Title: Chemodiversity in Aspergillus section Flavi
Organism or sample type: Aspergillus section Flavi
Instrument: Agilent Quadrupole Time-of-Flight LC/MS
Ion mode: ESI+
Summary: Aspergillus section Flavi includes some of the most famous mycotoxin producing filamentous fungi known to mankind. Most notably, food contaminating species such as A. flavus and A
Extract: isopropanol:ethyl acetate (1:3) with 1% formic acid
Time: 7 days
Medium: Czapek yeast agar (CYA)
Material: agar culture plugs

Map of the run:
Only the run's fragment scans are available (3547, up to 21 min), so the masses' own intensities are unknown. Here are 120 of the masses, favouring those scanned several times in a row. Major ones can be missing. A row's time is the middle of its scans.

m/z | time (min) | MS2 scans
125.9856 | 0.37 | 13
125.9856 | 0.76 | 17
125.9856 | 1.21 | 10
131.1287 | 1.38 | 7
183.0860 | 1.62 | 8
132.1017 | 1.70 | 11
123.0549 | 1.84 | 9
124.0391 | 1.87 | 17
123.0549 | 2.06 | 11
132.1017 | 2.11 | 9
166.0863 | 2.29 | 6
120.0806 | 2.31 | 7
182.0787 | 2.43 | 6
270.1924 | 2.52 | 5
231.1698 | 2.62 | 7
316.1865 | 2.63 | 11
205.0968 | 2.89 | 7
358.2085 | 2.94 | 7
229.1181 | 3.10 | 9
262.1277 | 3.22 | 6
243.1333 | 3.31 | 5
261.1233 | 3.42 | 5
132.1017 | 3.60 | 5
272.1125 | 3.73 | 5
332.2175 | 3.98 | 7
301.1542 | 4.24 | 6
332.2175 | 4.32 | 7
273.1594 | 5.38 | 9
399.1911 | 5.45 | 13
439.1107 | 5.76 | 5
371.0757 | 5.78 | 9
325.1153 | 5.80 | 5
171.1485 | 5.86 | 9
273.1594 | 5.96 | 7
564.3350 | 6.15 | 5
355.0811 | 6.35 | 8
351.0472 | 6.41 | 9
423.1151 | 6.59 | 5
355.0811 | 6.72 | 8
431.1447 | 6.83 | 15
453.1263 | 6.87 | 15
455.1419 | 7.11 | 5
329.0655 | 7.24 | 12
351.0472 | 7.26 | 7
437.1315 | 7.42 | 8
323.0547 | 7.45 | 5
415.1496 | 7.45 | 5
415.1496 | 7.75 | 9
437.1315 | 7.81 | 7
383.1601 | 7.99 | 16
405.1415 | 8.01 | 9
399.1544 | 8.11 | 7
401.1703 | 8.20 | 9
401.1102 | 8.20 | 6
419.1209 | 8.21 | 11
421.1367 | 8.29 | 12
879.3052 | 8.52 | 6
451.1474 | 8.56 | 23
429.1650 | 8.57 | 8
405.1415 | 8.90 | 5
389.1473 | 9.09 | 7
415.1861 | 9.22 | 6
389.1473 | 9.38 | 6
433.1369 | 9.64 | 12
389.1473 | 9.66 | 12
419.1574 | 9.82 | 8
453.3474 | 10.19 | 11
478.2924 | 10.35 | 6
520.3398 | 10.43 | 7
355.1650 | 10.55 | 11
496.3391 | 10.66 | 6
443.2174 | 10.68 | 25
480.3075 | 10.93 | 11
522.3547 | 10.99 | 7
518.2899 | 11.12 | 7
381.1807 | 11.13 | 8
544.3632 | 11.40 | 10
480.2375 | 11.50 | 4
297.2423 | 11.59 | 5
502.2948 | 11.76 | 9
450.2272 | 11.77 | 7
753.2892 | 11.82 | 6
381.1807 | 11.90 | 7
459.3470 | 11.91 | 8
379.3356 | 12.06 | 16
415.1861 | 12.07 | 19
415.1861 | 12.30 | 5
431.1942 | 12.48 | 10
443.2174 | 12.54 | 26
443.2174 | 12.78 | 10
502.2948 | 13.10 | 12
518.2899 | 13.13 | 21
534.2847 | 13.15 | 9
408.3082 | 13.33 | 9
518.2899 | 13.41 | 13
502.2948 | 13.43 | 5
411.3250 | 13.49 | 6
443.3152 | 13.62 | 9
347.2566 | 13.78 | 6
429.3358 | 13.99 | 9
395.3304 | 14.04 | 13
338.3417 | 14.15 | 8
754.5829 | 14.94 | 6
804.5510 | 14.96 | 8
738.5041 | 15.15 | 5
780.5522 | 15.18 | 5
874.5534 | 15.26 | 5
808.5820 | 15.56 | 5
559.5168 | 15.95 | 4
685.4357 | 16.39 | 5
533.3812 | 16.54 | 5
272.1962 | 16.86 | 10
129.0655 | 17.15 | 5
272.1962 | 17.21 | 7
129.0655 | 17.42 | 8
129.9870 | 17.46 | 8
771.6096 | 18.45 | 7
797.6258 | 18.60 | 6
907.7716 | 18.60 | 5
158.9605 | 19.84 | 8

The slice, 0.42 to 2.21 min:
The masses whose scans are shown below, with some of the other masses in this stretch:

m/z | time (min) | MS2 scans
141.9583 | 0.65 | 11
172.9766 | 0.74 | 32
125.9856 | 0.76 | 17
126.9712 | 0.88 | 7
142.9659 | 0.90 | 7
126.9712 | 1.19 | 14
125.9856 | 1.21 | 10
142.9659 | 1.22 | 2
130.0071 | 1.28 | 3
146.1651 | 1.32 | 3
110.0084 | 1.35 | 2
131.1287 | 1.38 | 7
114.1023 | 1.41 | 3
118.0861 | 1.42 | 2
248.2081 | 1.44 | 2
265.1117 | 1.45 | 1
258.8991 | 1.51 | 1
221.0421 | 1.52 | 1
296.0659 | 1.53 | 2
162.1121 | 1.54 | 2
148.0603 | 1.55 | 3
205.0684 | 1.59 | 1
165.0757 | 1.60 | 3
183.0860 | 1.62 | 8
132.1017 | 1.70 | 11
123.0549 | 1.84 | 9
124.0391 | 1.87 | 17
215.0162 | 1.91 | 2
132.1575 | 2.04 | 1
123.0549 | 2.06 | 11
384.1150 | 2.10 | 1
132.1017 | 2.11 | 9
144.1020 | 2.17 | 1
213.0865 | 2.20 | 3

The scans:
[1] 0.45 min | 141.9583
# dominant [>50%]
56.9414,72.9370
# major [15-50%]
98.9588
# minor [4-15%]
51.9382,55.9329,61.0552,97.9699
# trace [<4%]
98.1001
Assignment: Reads as inorganic or metal-containing ion. (p = 0.80)

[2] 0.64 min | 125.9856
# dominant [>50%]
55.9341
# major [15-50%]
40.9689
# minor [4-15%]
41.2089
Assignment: Reads as inorganic or metal-containing ion. A better scan would help confirm this. (p = 0.71)

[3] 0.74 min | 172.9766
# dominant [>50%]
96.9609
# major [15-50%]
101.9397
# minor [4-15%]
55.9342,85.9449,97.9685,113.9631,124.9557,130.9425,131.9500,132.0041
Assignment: Reads as inorganic or metal-containing ion. (p = 0.80)

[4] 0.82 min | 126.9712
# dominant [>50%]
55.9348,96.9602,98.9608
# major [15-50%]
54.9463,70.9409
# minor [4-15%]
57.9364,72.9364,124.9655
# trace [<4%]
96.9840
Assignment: Reads as inorganic or metal-containing ion. (p = 0.80)

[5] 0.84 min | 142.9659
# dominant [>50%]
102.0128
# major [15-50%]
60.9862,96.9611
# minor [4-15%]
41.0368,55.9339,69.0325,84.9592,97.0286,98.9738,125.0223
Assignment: Tentative composition C3H5Cl2O2+. Some main peaks are unassigned, so the spectrum may be mixed.

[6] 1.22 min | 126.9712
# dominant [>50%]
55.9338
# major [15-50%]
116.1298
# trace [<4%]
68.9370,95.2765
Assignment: Tentative composition C3H5Cl2O+. Some main peaks are unassigned, so the spectrum may be mixed.

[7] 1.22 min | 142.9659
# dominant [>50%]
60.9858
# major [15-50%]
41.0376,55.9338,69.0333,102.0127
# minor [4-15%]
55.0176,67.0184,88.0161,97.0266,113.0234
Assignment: Tentative composition C3H5Cl2O2+. A better scan would help confirm this. Some main peaks are unassigned, so the spectrum may be mixed.

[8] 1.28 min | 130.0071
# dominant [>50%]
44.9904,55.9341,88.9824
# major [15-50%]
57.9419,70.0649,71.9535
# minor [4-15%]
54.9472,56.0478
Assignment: Reads as inorganic or metal-containing ion. (p = 0.65)

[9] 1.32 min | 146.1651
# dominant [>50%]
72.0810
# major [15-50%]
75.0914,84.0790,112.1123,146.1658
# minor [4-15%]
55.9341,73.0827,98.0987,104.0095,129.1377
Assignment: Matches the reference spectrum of spermidine. Formula C7H19N3, ion [M+H]+, structure NCCCNCCCCN.
Peak formulas, by exact mass: 72.0810: C4H10N+ from *CCCCN; 75.0914: C3H11N2+ (loss of C4H9N); 129.1377: C7H17N2+ (loss of NH3); 146.1658: C7H20N3+ precursor

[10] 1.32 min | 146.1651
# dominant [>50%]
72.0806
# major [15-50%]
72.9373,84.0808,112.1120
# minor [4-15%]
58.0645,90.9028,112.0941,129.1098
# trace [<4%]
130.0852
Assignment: spermidine, NCCCCNCCCN; C7H19N3, [M+H]+. No standard was run. (p = 0.91).
Peak formulas, by exact mass: 58.0645: C3H8N+ (loss of C4H12N2); 72.0806: C4H10N+ from *CCCCN
Structure candidates for C7H19N3 [M+H]+, most likely first: spermidine, NCCCCNCCCN, p=91%; none of these, p=9%

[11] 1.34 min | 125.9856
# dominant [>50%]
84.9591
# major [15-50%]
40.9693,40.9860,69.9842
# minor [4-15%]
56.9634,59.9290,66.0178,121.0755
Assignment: Probably not a sample metabolite as such: calcium adduct ion, CaC3H4NO2+. (p = 0.75)

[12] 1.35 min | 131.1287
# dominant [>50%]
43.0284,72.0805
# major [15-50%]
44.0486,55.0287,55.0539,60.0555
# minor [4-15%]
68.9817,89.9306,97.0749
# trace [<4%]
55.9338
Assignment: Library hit: Agmatine; C5H14N4; [M+H]+; N=C(N)NCCCCN. Regioisomers cannot be ruled out by MS2.
Peak formulas, by exact mass: 44.0486: C2H6N+ (loss of C3H9N3); 55.0287: C2H3N2+; 72.0805: C4H10N+ from *CCCCN

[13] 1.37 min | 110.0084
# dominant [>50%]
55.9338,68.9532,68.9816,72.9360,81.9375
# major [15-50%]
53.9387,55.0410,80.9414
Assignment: Reads as inorganic or metal-containing ion. (p = 0.80)

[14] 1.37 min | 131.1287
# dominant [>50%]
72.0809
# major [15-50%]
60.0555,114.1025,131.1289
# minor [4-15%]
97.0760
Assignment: Putatively Agmatine (C5H14N4, [M+H]+): N=C(N)NCCCCN No standard was run, so an isomer is possible.
Peak formulas, by exact mass: 72.0809: C4H10N+ from *CCCCN; 114.1025: C5H12N3+ (loss of NH3); 131.1289: C5H15N4+ precursor

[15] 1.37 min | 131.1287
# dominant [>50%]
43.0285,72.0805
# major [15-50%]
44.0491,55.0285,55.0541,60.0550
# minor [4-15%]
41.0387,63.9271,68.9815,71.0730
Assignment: [M+H]+ of Agmatine (C5H14N4); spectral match. N=C(N)NCCCCN Stereochemistry is not determined.
Peak formulas, by exact mass: 41.0387: C3H5+ (loss of C2H10N4); 44.0491: C2H6N+ (loss of C3H9N3); 55.0285: C2H3N2+; 72.0805: C4H10N+ from *CCCCN

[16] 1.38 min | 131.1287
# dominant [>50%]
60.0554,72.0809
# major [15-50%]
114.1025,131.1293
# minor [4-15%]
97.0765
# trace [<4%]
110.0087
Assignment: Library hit: Agmatine; C5H14N4; [M+H]+; N=C(N)NCCCCN.
Peak formulas, by exact mass: 72.0809: C4H10N+ from *CCCCN; 114.1025: C5H12N3+ (loss of NH3); 131.1293: C5H15N4+ precursor

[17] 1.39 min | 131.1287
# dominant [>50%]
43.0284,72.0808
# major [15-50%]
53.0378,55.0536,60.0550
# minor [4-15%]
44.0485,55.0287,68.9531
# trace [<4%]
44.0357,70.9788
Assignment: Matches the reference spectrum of Agmatine. Formula C5H14N4, ion [M+H]+, structure N=C(N)NCCCCN. A positional isomer or stereoisomer could give the same spectrum.
Peak formulas, by exact mass: 44.0485: C2H6N+ (loss of C3H9N3); 55.0287: C2H3N2+; 72.0808: C4H10N+ from *CCCCN

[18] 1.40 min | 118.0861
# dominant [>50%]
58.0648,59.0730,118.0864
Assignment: The ion is C5H12NO2+. (p = 1.00). Likely class: Carboxylic acids and derivatives.
Peak formulas, by exact mass: 58.0648: C3H8N+ (loss of C2H4O2); 118.0864: C5H12NO2+ precursor

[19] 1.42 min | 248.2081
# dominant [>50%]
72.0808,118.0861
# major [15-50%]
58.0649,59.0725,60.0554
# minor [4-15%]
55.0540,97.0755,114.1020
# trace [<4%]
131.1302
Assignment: Formula candidates: C10H26N5O2+ 0.60. The first would be C10H25N5O2 as [M+H]+. If C10H26N5O2+: fragments: 118.0861 C5H12NO2+, 114.1020 C5H12N3+, 97.0755 C5H9N2+, 72.0808 C4H10N+, 58.0649 C3H8N+, 55.0540 C4H7+.

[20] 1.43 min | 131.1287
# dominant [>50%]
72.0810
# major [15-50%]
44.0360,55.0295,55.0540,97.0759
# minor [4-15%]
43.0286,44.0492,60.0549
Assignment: [M+H]+ of Agmatine (C5H14N4); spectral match. N=C(N)NCCCCN.
Peak formulas, by exact mass: 44.0492: C2H6N+ (loss of C3H9N3); 55.0295: C2H3N2+; 72.0810: C4H10N+ from *CCCCN

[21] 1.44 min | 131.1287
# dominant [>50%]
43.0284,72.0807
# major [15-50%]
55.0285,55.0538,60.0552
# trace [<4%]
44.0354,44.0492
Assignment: Agmatine, C5H14N4, [M+H]+, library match (level 2). SMILES N=C(N)NCCCCN No standard was run, so an isomer is possible.
Peak formulas, by exact mass: 44.0492: C2H6N+ (loss of C3H9N3); 55.0285: C2H3N2+; 72.0807: C4H10N+ from *CCCCN

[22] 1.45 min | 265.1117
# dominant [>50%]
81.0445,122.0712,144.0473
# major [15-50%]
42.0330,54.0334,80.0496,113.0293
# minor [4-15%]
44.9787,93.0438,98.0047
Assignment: [M]+, C12H17N4OS, c1(C)c(CCO)sc[n+]1Cc1cnc(C)nc1N, Thiamine [level 2].
Peak formulas, by exact mass: 42.0330: C2H4N+; 54.0334: C3H4N+; 80.0496: C5H6N+; 81.0445: C4H5N2+; 93.0438: C5H5N2+; 122.0712: C6H8N3+ from *Cc1cnc(C)nc1N; 144.0473: C6H10NOS+

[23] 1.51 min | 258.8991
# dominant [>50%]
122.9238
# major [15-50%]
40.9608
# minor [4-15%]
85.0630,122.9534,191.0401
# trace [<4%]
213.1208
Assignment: Reads as inorganic or metal-containing ion. (p = 0.80)

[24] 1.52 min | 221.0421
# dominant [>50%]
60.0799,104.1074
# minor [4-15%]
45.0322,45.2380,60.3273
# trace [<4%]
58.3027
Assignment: The ion is C6H14KO6+. Another ion of the same compound would help confirm this. Some main peaks are unassigned, so the spectrum may be mixed.

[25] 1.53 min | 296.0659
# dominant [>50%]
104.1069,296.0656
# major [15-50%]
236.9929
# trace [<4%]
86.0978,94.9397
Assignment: Glycero-3-phosphocholine, C[N+](C)(C)CCOP(=O)([O-])OCC(O)CO; C8H20NO6P, [M+K]+. No standard was run. (p = 0.94).
Peak formulas, by exact mass: 104.1069: C5H14NO+ choline; 236.9929: C5H11KO6P+ from *CCOP(=O)([O-])OCC(O)CO; 296.0656: C8H20KNO6P+ precursor
Structure candidates for C8H20NO6P [M+K]+, most likely first: Glycero-3-phosphocholine, C[N+](C)(C)CCOP(=O)([O-])OCC(O)CO, p=94%; none of these, p=6%

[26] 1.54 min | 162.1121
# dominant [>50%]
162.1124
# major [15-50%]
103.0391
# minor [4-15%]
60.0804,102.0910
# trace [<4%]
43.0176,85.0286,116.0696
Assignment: The ion is C7H16NO3+. (p = 1.00).
Peak formulas, by exact mass: 43.0176: C2H3O+; 60.0804: C3H10N+; 85.0286: C4H5O2+; 102.0910: C5H12NO+ (loss of C2H4O2); 103.0391: C4H7O3+ (loss of C3H9N); 116.0696: C5H10NO2+ (loss of C2H6O); 162.1124: C7H16NO3+ precursor

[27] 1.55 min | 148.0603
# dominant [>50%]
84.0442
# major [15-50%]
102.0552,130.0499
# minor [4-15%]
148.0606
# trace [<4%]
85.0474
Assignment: Putatively glutamic acid (C5H9NO4, [M+H]+): NC(CCC(=O)O)C(=O)O Regioisomers cannot be ruled out by MS2.
Peak formulas, by exact mass: 84.0442: C4H6NO+ (loss of CH2O2 + H2O); 102.0552: C4H8NO2+ (loss of CH2O2); 130.0499: C5H8NO3+ (loss of H2O); 148.0606: C5H10NO4+ precursor

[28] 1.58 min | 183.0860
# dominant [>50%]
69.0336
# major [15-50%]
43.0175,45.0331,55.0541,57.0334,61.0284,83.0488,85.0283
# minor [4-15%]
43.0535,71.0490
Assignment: [M+H]+ of C6H14O6. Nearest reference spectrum Mannitol, OCC(O)C(O)C(O)C(O)CO; the fit is partial, so an isomer is as likely. No standard was run, so an isomer is possible.
Peak formulas, by exact mass: 55.0541: C4H7+; 57.0334: C3H5O+; 61.0284: C2H5O2+; 69.0336: C4H5O+; 71.0490: C4H7O+; 83.0488: C5H7O+; 85.0283: C4H5O2+

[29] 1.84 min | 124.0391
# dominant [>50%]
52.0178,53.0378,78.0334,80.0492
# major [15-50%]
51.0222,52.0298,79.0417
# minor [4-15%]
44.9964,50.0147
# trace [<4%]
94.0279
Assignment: [M+H]+ of nicotinic acid (C6H5NO2); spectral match. O=C(O)c1cccnc1 Regioisomers cannot be ruled out by MS2.
Peak formulas, by exact mass: 44.9964: CHO2+ (loss of C5H5N); 51.0222: C4H3+ (loss of C2H3NO2); 52.0178: C3H2N+ (loss of C3H4O2); 53.0378: C4H5+ (loss of C2HNO2); 78.0334: C5H4N+ (loss of CH2O2); 79.0417: C5H5N+•; 80.0492: C5H6N+ (loss of CO2)

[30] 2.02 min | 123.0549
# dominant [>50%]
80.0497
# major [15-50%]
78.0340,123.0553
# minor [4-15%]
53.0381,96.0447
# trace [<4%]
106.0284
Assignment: Putatively Nicotinamide (C6H6N2O, [M+H]+): N=C(O)c1cccnc1 Isomers are not excluded.
Peak formulas, by exact mass: 53.0381: C4H5+ (loss of C2H2N2O); 78.0340: C5H4N+ (loss of CH3NO); 80.0497: C5H6N+ (loss of HNCO); 96.0447: C5H6NO+ (loss of HCN); 106.0284: C6H4NO+ (loss of NH3); 123.0553: C6H7N2O+ precursor

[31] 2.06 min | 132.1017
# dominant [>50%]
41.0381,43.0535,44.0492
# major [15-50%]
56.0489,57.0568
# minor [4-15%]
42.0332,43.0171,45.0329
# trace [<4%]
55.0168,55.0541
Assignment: Likely formula C6H13NO2 ([M+H]+, ion C6H14NO2+). (p = 1.00).
Peak formulas, by exact mass: 41.0381: C3H5+ (loss of C3H9NO2); 42.0332: C2H4N+ (loss of C4H10O2); 43.0171: C2H3O+ (loss of C4H11NO); 43.0535: C3H7+ (loss of C3H7NO2); 44.0492: C2H6N+ (loss of C4H8O2); 45.0329: C2H5O+ (loss of C4H9NO); 56.0489: C3H6N+ (loss of C3H8O2)
Structure candidates for C6H13NO2 [M+H]+, most likely first: Leucine, CC(C)CC(N)C(=O)O, p=40%; Isoleucine, CCC(C)C(N)C(=O)O, p=20%; none of these, p=40%

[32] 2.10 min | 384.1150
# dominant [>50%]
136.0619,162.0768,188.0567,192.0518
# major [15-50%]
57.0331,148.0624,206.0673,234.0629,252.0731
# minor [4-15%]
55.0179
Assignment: C14H17N5O8, [M+H]+: S-N6-succinyladenosine or an isomer (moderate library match). O=C(O)CC(Nc1ncnc2c1ncn2C1OC(CO)C(O)C1O)C(=O)O.
Peak formulas, by exact mass: 136.0619: C5H6N5+; 148.0624: C6H6N5+; 188.0567: C8H6N5O+; 192.0518: C7H6N5O2+; 206.0673: C8H8N5O2+; 252.0731: C9H10N5O4+

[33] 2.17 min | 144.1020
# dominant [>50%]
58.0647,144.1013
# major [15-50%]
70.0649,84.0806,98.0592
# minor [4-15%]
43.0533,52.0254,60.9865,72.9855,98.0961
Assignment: The ion is C7H14NO2+. (p = 0.99).
Peak formulas, by exact mass: 43.0533: C3H7+; 58.0647: C3H8N+ (loss of C4H6O2); 70.0649: C4H8N+ (loss of C3H6O2); 84.0806: C5H10N+ (loss of C2H4O2); 98.0592: C5H8NO+ (loss of C2H6O); 98.0961: C6H12N+ (loss of CH2O2); 144.1013: C7H14NO2+ precursor

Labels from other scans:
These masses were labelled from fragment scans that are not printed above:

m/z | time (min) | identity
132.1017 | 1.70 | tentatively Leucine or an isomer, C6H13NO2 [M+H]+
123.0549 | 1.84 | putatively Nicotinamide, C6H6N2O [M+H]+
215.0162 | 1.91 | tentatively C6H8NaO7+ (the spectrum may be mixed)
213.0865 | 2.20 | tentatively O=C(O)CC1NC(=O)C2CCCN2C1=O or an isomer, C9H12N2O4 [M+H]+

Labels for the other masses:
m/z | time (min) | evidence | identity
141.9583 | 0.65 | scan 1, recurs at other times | probably an inorganic or metal-containing ion (perhaps background, or a peak's tail)
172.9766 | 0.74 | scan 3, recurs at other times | probably an inorganic or metal-containing ion (perhaps background, or a peak's tail)
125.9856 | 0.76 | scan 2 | probably an inorganic or metal-containing ion
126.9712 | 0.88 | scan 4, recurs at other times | probably an inorganic or metal-containing ion (perhaps background, or a peak's tail)
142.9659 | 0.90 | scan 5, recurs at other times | tentatively C3H5Cl2O2+ (the spectrum may be mixed) (perhaps background, or a peak's tail)
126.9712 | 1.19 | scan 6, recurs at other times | tentatively C3H5Cl2O+ (the spectrum may be mixed) (perhaps background, or a peak's tail)
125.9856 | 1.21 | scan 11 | probably a calcium adduct ion
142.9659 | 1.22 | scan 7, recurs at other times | tentatively C3H5Cl2O2+ (the spectrum may be mixed) (perhaps background, or a peak's tail)
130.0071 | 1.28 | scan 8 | probably an inorganic or metal-containing ion
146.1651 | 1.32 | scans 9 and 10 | putatively spermidine, C7H19N3 [M+H]+
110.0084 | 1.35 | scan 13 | probably an inorganic or metal-containing ion
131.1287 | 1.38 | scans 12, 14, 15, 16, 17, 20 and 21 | putatively Agmatine, C5H14N4 [M+H]+
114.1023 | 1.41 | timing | probably [M+H-NH3]+ of the molecule that gives 131.1287 (putatively Agmatine)
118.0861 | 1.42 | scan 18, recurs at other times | C5H12NO2+ (perhaps background, or a peak's tail)
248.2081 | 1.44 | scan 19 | not assigned
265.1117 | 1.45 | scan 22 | putatively Thiamine, C12H17N4OS [M]+
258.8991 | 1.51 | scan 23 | probably an inorganic or metal-containing ion
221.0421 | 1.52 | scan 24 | probably C6H14KO6+ (the spectrum may be mixed)
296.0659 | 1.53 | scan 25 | Glycero-3-phosphocholine, C8H20NO6P [M+K]+
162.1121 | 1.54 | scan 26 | C7H16NO3+
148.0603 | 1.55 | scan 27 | putatively glutamic acid, C5H9NO4 [M+H]+
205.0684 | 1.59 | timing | probably [M+Na]+ of the molecule that gives 183.0860 (tentatively Mannitol or an isomer)
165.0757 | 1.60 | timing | probably [M+H-H2O]+ of the molecule that gives 183.0860 (tentatively Mannitol or an isomer)
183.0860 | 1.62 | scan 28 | tentatively Mannitol or an isomer, C6H14O6 [M+H]+
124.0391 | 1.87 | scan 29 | putatively nicotinic acid, C6H5NO2 [M+H]+
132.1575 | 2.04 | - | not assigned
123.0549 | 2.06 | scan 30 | putatively Nicotinamide, C6H6N2O [M+H]+
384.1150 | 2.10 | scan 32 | tentatively S-N6-succinyladenosine or an isomer, C14H17N5O8 [M+H]+
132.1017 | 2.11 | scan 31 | probably C6H13NO2 [M+H]+
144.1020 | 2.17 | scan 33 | C7H14NO2+

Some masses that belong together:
- At 1.38 min, 2 masses probably come from one molecule, putatively Agmatine (C5H14N4): 131.1287 [M+H]+ and 114.1023 [M+H-NH3]+.
- At 1.62 min, 3 masses probably come from one molecule, tentatively Mannitol or an isomer (C6H14O6): 183.0860 [M+H]+, 205.0684 [M+Na]+ and 165.0757 [M+H-H2O]+.